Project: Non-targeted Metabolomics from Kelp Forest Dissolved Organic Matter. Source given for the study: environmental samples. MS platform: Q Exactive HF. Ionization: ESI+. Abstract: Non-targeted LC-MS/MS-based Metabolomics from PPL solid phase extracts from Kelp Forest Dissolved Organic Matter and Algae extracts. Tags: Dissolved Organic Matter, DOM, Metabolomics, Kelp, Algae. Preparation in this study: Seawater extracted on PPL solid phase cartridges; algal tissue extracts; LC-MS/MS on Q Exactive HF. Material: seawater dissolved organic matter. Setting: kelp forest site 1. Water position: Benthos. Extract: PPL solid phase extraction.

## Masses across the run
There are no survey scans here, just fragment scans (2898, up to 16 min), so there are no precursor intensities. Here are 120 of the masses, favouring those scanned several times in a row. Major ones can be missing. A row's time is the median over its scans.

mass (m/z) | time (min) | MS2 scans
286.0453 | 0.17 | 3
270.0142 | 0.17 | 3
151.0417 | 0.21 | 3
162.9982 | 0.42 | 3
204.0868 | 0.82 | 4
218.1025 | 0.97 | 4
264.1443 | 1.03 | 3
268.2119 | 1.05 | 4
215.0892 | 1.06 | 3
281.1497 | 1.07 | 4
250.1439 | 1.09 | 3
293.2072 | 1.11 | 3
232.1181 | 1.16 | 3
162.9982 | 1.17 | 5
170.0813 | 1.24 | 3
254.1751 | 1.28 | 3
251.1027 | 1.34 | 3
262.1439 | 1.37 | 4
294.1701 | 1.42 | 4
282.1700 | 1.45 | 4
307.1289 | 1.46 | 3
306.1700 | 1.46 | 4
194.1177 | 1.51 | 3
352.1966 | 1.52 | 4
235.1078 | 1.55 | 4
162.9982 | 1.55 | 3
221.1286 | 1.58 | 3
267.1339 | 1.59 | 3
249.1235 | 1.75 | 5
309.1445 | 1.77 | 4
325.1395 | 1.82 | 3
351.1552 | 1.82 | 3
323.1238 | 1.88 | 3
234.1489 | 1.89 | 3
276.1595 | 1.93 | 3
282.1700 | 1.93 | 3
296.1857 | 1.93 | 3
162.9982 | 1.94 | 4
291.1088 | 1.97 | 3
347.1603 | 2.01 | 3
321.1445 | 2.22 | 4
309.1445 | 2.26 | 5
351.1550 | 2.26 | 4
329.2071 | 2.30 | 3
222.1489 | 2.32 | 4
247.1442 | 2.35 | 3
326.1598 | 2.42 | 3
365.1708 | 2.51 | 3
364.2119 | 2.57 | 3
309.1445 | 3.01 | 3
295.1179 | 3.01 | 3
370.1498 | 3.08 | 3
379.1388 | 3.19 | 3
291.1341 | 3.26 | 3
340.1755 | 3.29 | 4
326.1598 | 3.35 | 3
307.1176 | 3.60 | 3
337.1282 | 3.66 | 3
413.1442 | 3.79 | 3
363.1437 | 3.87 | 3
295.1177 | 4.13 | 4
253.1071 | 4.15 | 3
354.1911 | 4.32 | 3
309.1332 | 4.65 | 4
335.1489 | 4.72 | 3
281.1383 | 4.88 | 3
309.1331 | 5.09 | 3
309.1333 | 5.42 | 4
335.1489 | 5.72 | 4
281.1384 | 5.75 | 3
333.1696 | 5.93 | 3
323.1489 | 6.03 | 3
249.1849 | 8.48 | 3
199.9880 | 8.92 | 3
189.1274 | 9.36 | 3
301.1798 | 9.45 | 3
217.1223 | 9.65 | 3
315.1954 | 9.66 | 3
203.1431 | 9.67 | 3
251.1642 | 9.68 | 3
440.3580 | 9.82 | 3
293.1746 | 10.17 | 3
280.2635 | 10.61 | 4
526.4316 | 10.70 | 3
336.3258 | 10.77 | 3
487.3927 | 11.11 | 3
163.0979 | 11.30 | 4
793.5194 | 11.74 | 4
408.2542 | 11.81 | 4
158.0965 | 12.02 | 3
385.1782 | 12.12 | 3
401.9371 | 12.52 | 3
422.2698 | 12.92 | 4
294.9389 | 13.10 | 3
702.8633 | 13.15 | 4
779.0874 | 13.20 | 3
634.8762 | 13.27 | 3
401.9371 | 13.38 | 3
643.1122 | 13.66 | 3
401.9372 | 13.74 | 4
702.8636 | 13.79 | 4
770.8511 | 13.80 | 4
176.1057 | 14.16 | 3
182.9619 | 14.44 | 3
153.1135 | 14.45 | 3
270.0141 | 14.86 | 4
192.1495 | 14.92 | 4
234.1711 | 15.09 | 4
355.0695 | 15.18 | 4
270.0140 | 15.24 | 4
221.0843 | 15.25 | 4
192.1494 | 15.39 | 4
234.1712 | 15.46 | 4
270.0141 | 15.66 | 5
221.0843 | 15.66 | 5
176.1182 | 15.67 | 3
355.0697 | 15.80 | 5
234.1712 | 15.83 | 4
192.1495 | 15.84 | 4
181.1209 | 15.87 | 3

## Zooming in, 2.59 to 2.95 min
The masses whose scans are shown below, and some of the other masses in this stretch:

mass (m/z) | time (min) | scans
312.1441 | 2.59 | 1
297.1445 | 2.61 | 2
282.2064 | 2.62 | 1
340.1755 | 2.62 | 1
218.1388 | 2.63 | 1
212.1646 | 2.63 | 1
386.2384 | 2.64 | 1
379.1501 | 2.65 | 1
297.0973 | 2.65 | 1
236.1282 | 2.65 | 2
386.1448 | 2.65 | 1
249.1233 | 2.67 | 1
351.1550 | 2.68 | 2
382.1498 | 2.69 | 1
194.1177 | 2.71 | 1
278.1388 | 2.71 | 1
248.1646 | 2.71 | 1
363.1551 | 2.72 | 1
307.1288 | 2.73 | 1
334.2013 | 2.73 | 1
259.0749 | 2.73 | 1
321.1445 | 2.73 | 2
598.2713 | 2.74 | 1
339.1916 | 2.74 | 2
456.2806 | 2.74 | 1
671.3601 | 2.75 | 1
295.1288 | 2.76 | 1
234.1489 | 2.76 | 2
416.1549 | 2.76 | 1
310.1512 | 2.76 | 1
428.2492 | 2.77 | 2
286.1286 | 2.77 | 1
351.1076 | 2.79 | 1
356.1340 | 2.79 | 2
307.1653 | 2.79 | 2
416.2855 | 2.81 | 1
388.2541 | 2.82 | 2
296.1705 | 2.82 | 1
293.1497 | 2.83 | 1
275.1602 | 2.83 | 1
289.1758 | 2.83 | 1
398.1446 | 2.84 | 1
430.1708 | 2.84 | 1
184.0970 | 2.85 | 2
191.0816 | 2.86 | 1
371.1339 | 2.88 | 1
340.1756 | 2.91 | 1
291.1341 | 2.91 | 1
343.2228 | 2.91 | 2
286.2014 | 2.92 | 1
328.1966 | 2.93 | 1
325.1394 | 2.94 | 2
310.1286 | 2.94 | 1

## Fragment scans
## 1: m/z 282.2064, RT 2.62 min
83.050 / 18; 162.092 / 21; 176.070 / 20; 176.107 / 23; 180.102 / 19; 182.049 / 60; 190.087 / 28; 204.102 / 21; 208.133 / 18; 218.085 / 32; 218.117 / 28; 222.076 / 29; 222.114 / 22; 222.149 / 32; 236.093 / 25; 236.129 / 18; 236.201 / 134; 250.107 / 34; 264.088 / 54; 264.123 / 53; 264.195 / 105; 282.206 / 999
The ion is C16H28NO3+.

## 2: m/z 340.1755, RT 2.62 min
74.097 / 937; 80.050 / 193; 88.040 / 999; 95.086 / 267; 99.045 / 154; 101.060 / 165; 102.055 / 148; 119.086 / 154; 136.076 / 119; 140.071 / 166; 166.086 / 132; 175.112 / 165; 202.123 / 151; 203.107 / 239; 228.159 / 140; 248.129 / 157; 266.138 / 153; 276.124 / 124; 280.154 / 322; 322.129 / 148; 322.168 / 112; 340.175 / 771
The ion is C17H26NO6+. Estimated probability 0.99.
Peak assignments:
- m/z 74.097 C4H12N+
- m/z 80.050 C5H6N+
- m/z 88.040 C3H6NO2+
- m/z 95.086 C7H11+
- m/z 99.045 C5H7O2+
- m/z 101.060 C5H9O2+
- m/z 102.055 C4H8NO2+
- m/z 119.086 C9H11+
- m/z 136.076 C8H10NO+
- m/z 140.071 C7H10NO2+
- m/z 166.086 C9H12NO2+
- m/z 175.112 C12H15O+
- m/z 202.123 C13H16NO+
- m/z 203.107 C13H15O2+
- m/z 228.159 C12H22NO3+
- m/z 248.129 C14H18NO3+ (C3H8O3 lost)
- m/z 276.124 C15H18NO4+
- m/z 280.154 C15H22NO4+ (C2H4O2 lost)
- m/z 340.175 C17H26NO6+ precursor

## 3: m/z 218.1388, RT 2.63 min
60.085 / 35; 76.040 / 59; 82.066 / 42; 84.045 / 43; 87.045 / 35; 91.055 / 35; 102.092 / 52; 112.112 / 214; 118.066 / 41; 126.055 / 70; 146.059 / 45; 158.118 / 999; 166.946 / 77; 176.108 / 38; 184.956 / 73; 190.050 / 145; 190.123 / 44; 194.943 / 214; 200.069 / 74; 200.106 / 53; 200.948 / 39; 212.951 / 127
Best ion formula, uncertain: C10H20NO4+. Estimated probability 0.84.
Peak assignments:
- m/z 76.040 C2H6NO2+
- m/z 82.066 C5H8N+
- m/z 84.045 C4H6NO+
- m/z 102.092 C5H12NO+
- m/z 112.112 C7H14N+
- m/z 118.066 C8H8N+
- m/z 158.118 C8H16NO2+ (C2H4O2 lost)

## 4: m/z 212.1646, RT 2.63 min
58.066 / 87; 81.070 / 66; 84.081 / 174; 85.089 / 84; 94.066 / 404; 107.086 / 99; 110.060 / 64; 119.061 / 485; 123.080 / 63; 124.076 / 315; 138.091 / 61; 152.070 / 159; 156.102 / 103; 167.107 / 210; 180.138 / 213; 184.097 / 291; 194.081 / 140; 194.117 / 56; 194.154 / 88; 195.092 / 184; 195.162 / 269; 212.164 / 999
Best ion formula, uncertain: C12H22NO2+. Estimated probability 0.87.
Peak assignments:
- m/z 58.066 C3H8N+
- m/z 81.070 C6H9+
- m/z 84.081 C5H10N+
- m/z 94.066 C6H8N+
- m/z 107.086 C8H11+
- m/z 110.060 C6H8NO+
- m/z 123.080 C8H11O+ (C4H11NO lost)
- m/z 124.076 C7H10NO+ (C5H12O lost)
- m/z 138.091 C8H12NO+ (C4H10O lost)
- m/z 156.102 C8H14NO2+ (C4H8 lost)
- m/z 167.107 C10H15O2+ (C2H7N lost)
- m/z 180.138 C11H18NO+ (CH4O lost)
- m/z 194.154 C12H20NO+ (H2O lost)
- m/z 212.164 C12H22NO2+ precursor

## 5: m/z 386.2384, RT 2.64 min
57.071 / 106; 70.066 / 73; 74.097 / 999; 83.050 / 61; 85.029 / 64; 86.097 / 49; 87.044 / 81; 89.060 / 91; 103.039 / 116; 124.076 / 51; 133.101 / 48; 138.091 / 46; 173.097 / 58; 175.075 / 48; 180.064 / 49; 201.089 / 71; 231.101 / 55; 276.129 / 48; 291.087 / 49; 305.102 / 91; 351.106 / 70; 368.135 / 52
Best ion formula, uncertain: C16H36NO9+. This spectrum alone may not be enough to confirm it. Estimated probability 0.55.
Peak assignments:
- m/z 57.071 C4H9+
- m/z 83.050 C5H7O+
- m/z 85.029 C4H5O2+
- m/z 87.044 C4H7O2+
- m/z 89.060 C4H9O2+
- m/z 103.039 C4H7O3+
- m/z 133.101 C10H13+
- m/z 173.097 C12H13O+
- m/z 175.075 C11H11O2+

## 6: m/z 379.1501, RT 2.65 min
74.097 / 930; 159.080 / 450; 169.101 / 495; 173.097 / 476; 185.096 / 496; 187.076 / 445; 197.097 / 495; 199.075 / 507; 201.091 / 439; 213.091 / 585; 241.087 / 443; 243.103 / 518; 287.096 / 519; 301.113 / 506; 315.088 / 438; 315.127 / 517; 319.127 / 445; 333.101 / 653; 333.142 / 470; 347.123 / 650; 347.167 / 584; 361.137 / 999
Best ion formula, uncertain: C18H23N2O7+. This spectrum alone may not be enough to confirm it. Estimated probability 0.69.
Peak assignments:
- m/z 74.097 C4H12N+
- m/z 159.080 C11H11O+
- m/z 169.101 C13H13+
- m/z 173.097 C12H13O+
- m/z 185.096 C13H13O+
- m/z 187.076 C12H11O2+
- m/z 197.097 C14H13O+
- m/z 199.075 C13H11O2+
- m/z 201.091 C13H13O2+
- m/z 213.091 C14H13O2+
- m/z 241.087 C15H13O3+
- m/z 315.088 C17H15O6+

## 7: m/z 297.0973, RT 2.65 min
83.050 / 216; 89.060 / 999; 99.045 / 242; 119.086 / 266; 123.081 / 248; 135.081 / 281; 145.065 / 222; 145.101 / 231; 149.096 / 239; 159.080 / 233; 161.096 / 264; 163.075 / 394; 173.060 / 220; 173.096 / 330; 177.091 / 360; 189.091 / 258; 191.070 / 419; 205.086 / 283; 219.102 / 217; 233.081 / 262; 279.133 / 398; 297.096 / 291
Likely formula C14H16O7 ([M+H]+, ion C14H17O7+). Estimated probability 0.83.
Peak assignments:
- m/z 83.050 C5H7O+
- m/z 89.060 C4H9O2+
- m/z 99.045 C5H7O2+
- m/z 119.086 C9H11+
- m/z 123.081 C8H11O+
- m/z 135.081 C9H11O+
- m/z 145.065 C10H9O+
- m/z 145.101 C11H13+
- m/z 149.096 C10H13O+
- m/z 159.080 C11H11O+
- m/z 161.096 C11H13O+
- m/z 163.075 C10H11O2+
- m/z 173.060 C11H9O2+
- m/z 173.096 C12H13O+
- m/z 177.091 C11H13O2+
- m/z 189.091 C12H13O2+
- m/z 191.070 C11H11O3+
- m/z 205.086 C12H13O3+ (C2H4O4 lost)
- m/z 219.102 C13H15O3+ (CH2O4 lost)
- m/z 233.081 C13H13O4+ (CH2O2 + H2O lost)
- m/z 297.096 C14H17O7+ precursor

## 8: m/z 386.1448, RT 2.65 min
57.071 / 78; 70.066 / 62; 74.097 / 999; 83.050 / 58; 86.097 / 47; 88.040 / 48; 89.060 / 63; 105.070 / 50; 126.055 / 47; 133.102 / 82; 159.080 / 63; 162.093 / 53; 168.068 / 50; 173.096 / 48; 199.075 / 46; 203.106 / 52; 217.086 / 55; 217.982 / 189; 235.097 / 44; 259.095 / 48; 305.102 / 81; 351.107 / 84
Best ion formula, uncertain: C17H24NO9+. This scan alone may not settle the call. Estimated probability 0.88.
Peak assignments:
- m/z 57.071 C4H9+
- m/z 83.050 C5H7O+
- m/z 89.060 C4H9O2+
- m/z 105.070 C8H9+
- m/z 133.102 C10H13+
- m/z 159.080 C11H11O+
- m/z 162.093 C10H12NO+
- m/z 173.096 C12H13O+
- m/z 199.075 C13H11O2+
- m/z 217.086 C13H13O3+
- m/z 235.097 C13H15O4+
- m/z 351.107 C17H19O8+ (H2O + NH3 lost)

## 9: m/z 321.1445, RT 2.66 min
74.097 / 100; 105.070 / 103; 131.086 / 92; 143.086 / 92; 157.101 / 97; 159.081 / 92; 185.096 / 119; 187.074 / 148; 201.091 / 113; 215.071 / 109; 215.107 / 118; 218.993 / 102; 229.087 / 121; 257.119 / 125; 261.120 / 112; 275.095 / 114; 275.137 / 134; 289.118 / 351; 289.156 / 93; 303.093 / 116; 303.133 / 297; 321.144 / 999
Best ion formula, uncertain: C16H21N2O5+. Estimated probability 0.68.
Peak assignments:
- m/z 74.097 C4H12N+
- m/z 105.070 C8H9+
- m/z 131.086 C10H11+
- m/z 143.086 C11H11+
- m/z 157.101 C12H13+
- m/z 159.081 C11H11O+
- m/z 185.096 C13H13O+
- m/z 201.091 C13H13O2+
- m/z 215.071 C13H11O3+
- m/z 215.107 C14H15O2+
- m/z 229.087 C14H13O3+ (C2H8N2O2 lost)
- m/z 321.144 C16H21N2O5+ precursor

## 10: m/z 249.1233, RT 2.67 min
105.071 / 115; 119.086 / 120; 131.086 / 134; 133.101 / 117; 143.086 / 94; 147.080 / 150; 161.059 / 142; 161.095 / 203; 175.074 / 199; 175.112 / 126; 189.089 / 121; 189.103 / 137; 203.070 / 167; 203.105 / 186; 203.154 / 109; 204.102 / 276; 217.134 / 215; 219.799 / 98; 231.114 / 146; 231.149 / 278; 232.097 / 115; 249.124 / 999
Best ion formula, uncertain: C13H17N2O3+. Estimated probability 0.60.
Peak assignments:
- m/z 105.071 C8H9+
- m/z 119.086 C9H11+
- m/z 131.086 C10H11+
- m/z 133.101 C10H13+
- m/z 143.086 C11H11+
- m/z 147.080 C10H11O+
- m/z 175.112 C12H15O+ (CH2N2O2 lost)
- m/z 189.103 C11H13N2O+ (C2H4O2 lost)
- m/z 204.102 C12H14NO2+ (CH3NO lost)
- m/z 231.114 C13H15N2O2+ (H2O lost)
- m/z 232.097 C13H14NO3+ (NH3 lost)
- m/z 249.124 C13H17N2O3+ precursor

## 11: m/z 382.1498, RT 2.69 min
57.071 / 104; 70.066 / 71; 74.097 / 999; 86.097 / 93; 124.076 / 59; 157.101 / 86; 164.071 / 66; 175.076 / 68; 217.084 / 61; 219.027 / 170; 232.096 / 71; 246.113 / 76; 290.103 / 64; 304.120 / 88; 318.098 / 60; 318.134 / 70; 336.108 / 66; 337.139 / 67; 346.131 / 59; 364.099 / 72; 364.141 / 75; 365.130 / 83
Best ion formula, uncertain: C18H24NO8+. Estimated probability 0.56.
Peak assignments:
- m/z 57.071 C4H9+
- m/z 70.066 C4H8N+
- m/z 74.097 C4H12N+
- m/z 86.097 C5H12N+
- m/z 124.076 C7H10NO+
- m/z 157.101 C12H13+
- m/z 164.071 C9H10NO2+
- m/z 175.076 C11H11O2+
- m/z 246.113 C14H16NO3+
- m/z 290.103 C15H16NO5+ (C3H8O3 lost)
- m/z 318.098 C16H16NO6+
- m/z 318.134 C17H20NO5+ (CH2O2 + H2O lost)
- m/z 336.108 C16H18NO7+ (C2H6O lost)
- m/z 364.141 C18H22NO7+ (H2O lost)

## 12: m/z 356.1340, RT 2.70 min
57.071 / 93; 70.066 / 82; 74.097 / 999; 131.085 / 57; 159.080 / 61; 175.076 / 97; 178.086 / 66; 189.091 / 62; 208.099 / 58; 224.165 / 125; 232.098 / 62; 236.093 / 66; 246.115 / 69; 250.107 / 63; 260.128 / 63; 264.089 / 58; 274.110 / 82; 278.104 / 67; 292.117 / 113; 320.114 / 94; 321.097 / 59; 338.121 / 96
Best ion formula, uncertain: C16H22NO8+. Estimated probability 0.90.
Peak assignments:
- m/z 57.071 C4H9+
- m/z 70.066 C4H8N+
- m/z 74.097 C4H12N+
- m/z 131.085 C10H11+
- m/z 159.080 C11H11O+
- m/z 175.076 C11H11O2+
- m/z 178.086 C10H12NO2+
- m/z 189.091 C12H13O2+
- m/z 224.165 C13H22NO2+
- m/z 232.098 C13H14NO3+
- m/z 236.093 C12H14NO4+
- m/z 250.107 C13H16NO4+
- m/z 260.128 C15H18NO3+ (CH4O5 lost)
- m/z 320.114 C16H18NO6+ (2 H2O lost)
- m/z 321.097 C16H17O7+ (H2O + NH3 lost)

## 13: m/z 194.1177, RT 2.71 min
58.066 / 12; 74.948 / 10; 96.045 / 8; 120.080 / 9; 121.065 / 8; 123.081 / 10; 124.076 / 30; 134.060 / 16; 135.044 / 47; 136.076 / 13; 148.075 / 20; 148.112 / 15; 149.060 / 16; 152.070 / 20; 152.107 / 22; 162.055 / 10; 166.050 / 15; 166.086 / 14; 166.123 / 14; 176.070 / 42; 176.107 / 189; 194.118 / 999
The ion is C11H16NO2+. Estimated probability 0.95.
Peak assignments:
- m/z 58.066 C3H8N+
- m/z 96.045 C5H6NO+ (C6H10O lost)
- m/z 120.080 C8H10N+ (C3H6O2 lost)
- m/z 121.065 C8H9O+ (C3H7NO lost)
- m/z 123.081 C8H11O+ (C3H5NO lost)
- m/z 124.076 C7H10NO+ (C4H6O lost)
- m/z 134.060 C8H8NO+ (C3H8O lost)
- m/z 135.044 C8H7O2+ (C3H9N lost)
- m/z 136.076 C8H10NO+ (C3H6O lost)
- m/z 148.075 C9H10NO+ (C2H6O lost)
- m/z 148.112 C10H14N+ (CH2O2 lost)
- m/z 149.060 C9H9O2+ (C2H7N lost)
- m/z 152.107 C9H14NO+ (C2H2O lost)
- m/z 166.086 C9H12NO2+ (C2H4 lost)
- m/z 166.123 C10H16NO+ (CO lost)
- m/z 176.107 C11H14NO+ (H2O lost)
- m/z 194.118 C11H16NO2+ precursor
Chance of each structure for C11H15NO2 [M+H]+:
- 2,6,6-trimethyl-2,3a,5,7-tetrahydroindole-3,4-dione, CC1N=C2CC(C)(C)CC(=O)C2C1=O: 0.10
- CC(=O)C1=C(C)NC(C)=C(C(C)=O)C1: 0.04
- 1-(2-Amino-4-hydroxy-3-propylphenyl)ethan-1-one, CCCc1c(O)ccc(C(C)=O)c1N: 0.04
- other: 0.82

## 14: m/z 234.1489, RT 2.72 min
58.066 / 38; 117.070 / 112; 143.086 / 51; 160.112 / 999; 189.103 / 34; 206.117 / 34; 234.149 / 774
The ion is C14H20NO2+. Estimated probability 1.00.
Peak assignments:
- m/z 117.070 C9H9+
- m/z 143.086 C11H11+ (C3H9NO2 lost)
- m/z 160.112 C11H14N+ (C3H6O2 lost)
- m/z 234.149 C14H20NO2+ precursor

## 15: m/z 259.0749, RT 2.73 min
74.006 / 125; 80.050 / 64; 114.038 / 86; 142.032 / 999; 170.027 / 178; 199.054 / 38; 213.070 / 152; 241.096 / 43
Likely formula C10H14N2O4S ([M+H]+, ion C10H15N2O4S+). Estimated probability 0.87. Likely class: Carboxylic acids and derivatives.
Peak assignments:
- m/z 74.006 C2H4NS+
- m/z 80.050 C5H6N+
- m/z 114.038 C5H8NS+
- m/z 142.032 C6H8NOS+
- m/z 170.027 C7H8NO2S+ (C3H7NO2 lost)
- m/z 213.070 C9H13N2O2S+ (CH2O2 lost)

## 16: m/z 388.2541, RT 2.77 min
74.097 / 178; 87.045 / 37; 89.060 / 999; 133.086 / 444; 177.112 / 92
[M+NH4]+ of C16H34O9: Octaethylene glycol, OCCOCCOCCOCCOCCOCCOCCOCCO. Estimated probability 0.90.
Peak assignments:
- m/z 89.060 C4H9O2+ from *CCOCCO
- m/z 133.086 C6H13O3+ from *CCOCCOCCO
- m/z 177.112 C8H17O4+ from *CCOCCOCCOCCO
Chance of each structure for C16H34O9 [M+NH4]+:
- Octaethylene glycol, OCCOCCOCCOCCOCCOCCOCCOCCO: 0.90
- other: 0.10

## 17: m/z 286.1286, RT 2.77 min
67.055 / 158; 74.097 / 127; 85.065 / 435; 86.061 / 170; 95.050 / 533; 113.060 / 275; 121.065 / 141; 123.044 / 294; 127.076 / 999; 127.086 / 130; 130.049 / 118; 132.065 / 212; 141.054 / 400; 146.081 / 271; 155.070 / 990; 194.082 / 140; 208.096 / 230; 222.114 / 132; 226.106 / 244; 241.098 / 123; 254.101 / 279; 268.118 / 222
Likely formula C13H19NO6 ([M+H]+, ion C13H20NO6+). Estimated probability 0.94.
Peak assignments:
- m/z 67.055 C5H7+
- m/z 74.097 C4H12N+
- m/z 85.065 C5H9O+
- m/z 86.061 C4H8NO+
- m/z 95.050 C6H7O+
- m/z 113.060 C6H9O2+
- m/z 121.065 C8H9O+
- m/z 123.044 C7H7O2+
- m/z 127.076 C7H11O2+
- m/z 130.049 C5H8NO3+
- m/z 132.065 C5H10NO3+
- m/z 141.054 C7H9O3+
- m/z 146.081 C6H12NO3+
- m/z 155.070 C8H11O3+
- m/z 194.082 C10H12NO3+ (C3H8O3 lost)
- m/z 222.114 C12H16NO3+ (CH2O2 + H2O lost)
- m/z 268.118 C13H18NO5+ (H2O lost)

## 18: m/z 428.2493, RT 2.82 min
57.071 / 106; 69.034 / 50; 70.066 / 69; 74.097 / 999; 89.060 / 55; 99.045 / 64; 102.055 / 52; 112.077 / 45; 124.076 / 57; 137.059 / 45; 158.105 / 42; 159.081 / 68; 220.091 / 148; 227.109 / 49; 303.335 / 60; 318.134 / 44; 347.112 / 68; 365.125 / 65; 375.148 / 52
The ion is C18H38NO10+. This ion alone may not settle the call. Estimated probability 0.91.
Peak assignments:
- m/z 57.071 C4H9+
- m/z 69.034 C4H5O+
- m/z 89.060 C4H9O2+
- m/z 99.045 C5H7O2+
- m/z 137.059 C8H9O2+
- m/z 159.081 C11H11O+

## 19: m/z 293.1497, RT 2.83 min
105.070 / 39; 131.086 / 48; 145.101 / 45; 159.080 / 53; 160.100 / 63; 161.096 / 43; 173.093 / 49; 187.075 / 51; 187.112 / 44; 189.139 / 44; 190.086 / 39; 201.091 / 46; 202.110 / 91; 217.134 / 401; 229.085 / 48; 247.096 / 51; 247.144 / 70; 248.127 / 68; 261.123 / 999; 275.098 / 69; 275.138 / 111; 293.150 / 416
The ion is C15H21N2O4+. Estimated probability 0.97.
Peak assignments:
- m/z 131.086 C10H11+
- m/z 145.101 C11H13+
- m/z 159.080 C11H11O+
- m/z 161.096 C11H13O+
- m/z 173.093 C7H13N2O3+
- m/z 187.112 C13H15O+
- m/z 189.139 C12H17N2+
- m/z 201.091 C13H13O2+ (C2H8N2O2 lost)
- m/z 217.134 C13H17N2O+ (C2H4O3 lost)
- m/z 247.144 C14H19N2O2+ (CH2O2 lost)
- m/z 261.123 C14H17N2O3+ (CH4O lost)
- m/z 293.150 C15H21N2O4+ precursor

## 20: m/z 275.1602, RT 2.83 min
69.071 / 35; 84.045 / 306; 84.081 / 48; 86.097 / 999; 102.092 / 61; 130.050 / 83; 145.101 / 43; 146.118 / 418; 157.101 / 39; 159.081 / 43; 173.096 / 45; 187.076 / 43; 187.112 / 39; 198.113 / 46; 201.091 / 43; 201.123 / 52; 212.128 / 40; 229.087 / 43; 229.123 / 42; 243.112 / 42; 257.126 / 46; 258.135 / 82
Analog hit: gamma-Glutamylleucine | CC(C)CC(NC(=O)CCC(N)C(=O)O)C(=O)O | [M+H]+ | delta +14.0157 | +CH2. So [M+H]+ of C12H22N2O5. Treat the relationship as a lead only.
Peak assignments:
- m/z 84.045 C4H6NO+
- m/z 86.097 C5H12N+
- m/z 130.050 C5H8NO3+
- m/z 146.118 C7H16NO2+
- m/z 198.113 C10H16NO3+ (C2H7NO2 lost)
- m/z 212.128 C11H18NO3+ (CH5NO2 lost)
- m/z 258.135 C12H20NO5+ (NH3 lost)

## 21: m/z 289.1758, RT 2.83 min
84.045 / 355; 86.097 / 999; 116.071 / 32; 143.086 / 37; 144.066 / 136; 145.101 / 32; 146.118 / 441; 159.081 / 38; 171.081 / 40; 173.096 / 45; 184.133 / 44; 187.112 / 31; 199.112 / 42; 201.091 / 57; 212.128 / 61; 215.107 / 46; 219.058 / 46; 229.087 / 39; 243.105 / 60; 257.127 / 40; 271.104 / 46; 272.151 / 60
Likely formula C13H24N2O5 ([M+H]+, ion C13H25N2O5+). Estimated probability 0.92. Likely class: Carboxylic acids and derivatives.
Peak assignments:
- m/z 84.045 C4H6NO+
- m/z 86.097 C5H12N+
- m/z 144.066 C6H10NO3+
- m/z 146.118 C7H16NO2+
- m/z 173.096 C12H13O+
- m/z 184.133 C10H18NO2+
- m/z 212.128 C11H18NO3+ (C2H7NO2 lost)
- m/z 272.151 C13H22NO5+ (NH3 lost)

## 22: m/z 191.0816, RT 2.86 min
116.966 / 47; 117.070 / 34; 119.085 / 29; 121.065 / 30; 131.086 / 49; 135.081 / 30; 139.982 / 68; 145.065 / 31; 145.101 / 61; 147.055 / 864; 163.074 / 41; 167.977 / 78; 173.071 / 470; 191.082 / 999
The ion is C10H11N2O2+. Estimated probability 1.00.
Peak assignments:
- m/z 147.055 C8H7N2O+ (C2H4O lost)
- m/z 173.071 C10H9N2O+ (H2O lost)
- m/z 191.082 C10H11N2O2+ precursor

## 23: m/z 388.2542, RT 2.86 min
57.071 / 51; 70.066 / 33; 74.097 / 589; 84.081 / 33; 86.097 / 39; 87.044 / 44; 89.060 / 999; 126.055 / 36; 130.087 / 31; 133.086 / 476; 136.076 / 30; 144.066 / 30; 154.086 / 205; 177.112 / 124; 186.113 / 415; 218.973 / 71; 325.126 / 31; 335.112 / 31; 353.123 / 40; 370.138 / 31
The ion is C16H38NO9+. Estimated probability 0.91.
Peak assignments:
- m/z 57.071 C4H9+
- m/z 87.044 C4H7O2+
- m/z 89.060 C4H9O2+
- m/z 133.086 C6H13O3+
- m/z 154.086 C8H12NO2+
- m/z 177.112 C8H17O4+
- m/z 186.113 C9H16NO3+

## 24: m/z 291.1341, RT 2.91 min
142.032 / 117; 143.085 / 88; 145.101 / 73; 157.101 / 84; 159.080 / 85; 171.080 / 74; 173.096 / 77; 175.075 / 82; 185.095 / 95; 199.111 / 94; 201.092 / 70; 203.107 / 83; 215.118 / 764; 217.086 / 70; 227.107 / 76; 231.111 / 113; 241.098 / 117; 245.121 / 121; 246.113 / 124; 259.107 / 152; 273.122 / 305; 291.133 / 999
The ion is C15H19N2O4+. Estimated probability 0.99.
Peak assignments:
- m/z 143.085 C11H11+
- m/z 145.101 C11H13+
- m/z 157.101 C12H13+
- m/z 159.080 C11H11O+
- m/z 171.080 C12H11O+
- m/z 173.096 C12H13O+
- m/z 175.075 C11H11O2+
- m/z 201.092 C13H13O2+ (C2H6N2O2 lost)
- m/z 203.107 C13H15O2+ (C2H4N2O2 lost)
- m/z 215.118 C13H15N2O+ (C2H4O3 lost)
- m/z 217.086 C13H13O3+ (C2H6N2O lost)
- m/z 241.098 C14H13N2O2+
- m/z 246.113 C14H16NO3+ (CH3NO lost)
- m/z 291.133 C15H19N2O4+ precursor

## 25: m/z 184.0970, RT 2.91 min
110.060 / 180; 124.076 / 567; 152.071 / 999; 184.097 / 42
Likely formula C9H13NO3 ([M+H]+, ion C9H14NO3+). Estimated probability 0.81.
Peak assignments:
- m/z 110.060 C6H8NO+ (C3H6O2 lost)
- m/z 124.076 C7H10NO+ (C2H4O2 lost)
- m/z 152.071 C8H10NO2+ (CH4O lost)
- m/z 184.097 C9H14NO3+ precursor

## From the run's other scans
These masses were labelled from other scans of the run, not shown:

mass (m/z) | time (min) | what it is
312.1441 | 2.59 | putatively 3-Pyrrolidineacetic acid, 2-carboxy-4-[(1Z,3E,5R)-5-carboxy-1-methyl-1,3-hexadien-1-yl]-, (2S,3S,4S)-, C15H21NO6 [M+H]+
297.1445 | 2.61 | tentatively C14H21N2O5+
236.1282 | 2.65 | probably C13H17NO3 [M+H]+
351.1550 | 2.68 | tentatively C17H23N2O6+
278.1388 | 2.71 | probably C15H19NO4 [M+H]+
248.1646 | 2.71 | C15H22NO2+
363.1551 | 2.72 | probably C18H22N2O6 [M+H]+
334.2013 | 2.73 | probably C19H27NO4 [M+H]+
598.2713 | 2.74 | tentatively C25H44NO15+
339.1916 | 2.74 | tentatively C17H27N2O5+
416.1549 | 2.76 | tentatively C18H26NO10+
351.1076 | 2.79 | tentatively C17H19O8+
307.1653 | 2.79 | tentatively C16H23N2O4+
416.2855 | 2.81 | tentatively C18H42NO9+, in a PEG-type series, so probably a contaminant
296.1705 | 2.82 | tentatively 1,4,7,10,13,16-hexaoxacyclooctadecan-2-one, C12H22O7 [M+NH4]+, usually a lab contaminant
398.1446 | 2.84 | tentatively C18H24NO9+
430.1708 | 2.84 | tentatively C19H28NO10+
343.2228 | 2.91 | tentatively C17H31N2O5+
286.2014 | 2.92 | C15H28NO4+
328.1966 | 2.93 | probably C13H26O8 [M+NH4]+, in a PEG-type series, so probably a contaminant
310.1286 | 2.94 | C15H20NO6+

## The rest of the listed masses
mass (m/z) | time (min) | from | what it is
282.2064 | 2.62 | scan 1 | probably C16H28NO3+
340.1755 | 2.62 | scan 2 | C17H26NO6+
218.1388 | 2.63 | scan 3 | tentatively C10H20NO4+
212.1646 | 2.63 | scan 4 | tentatively C12H22NO2+
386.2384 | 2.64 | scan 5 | tentatively C16H36NO9+
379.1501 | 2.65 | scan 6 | tentatively C18H23N2O7+
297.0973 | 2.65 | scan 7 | probably C14H16O7 [M+H]+
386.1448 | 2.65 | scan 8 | tentatively C17H24NO9+
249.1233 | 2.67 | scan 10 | tentatively C13H17N2O3+
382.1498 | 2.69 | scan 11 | tentatively C18H24NO8+
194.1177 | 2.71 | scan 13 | C11H16NO2+
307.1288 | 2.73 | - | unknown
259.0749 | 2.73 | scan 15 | probably C10H14N2O4S [M+H]+
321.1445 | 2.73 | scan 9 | tentatively C16H21N2O5+
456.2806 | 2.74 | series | likely a PEG-type polymer or detergent, one of a series 44.026 Da apart in neutral mass
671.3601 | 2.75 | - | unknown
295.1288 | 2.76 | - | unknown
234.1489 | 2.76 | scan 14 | C14H20NO2+
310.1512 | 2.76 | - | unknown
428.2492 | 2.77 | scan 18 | probably C18H38NO10+, in a PEG-type series, so probably a contaminant
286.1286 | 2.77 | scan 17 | probably C13H19NO6 [M+H]+
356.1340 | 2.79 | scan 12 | tentatively C16H22NO8+
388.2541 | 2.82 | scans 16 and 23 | Octaethylene glycol, C16H34O9 [M+NH4]+, usually a lab contaminant
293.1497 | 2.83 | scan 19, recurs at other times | C15H21N2O4+ (perhaps background, or a peak's tail)
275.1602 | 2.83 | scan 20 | probably C12H22N2O5 [M+H]+
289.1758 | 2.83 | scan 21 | probably C13H24N2O5 [M+H]+
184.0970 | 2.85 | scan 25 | probably C9H13NO3 [M+H]+
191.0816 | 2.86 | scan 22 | C10H11N2O2+
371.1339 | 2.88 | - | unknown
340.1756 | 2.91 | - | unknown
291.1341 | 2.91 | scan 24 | C15H19N2O4+
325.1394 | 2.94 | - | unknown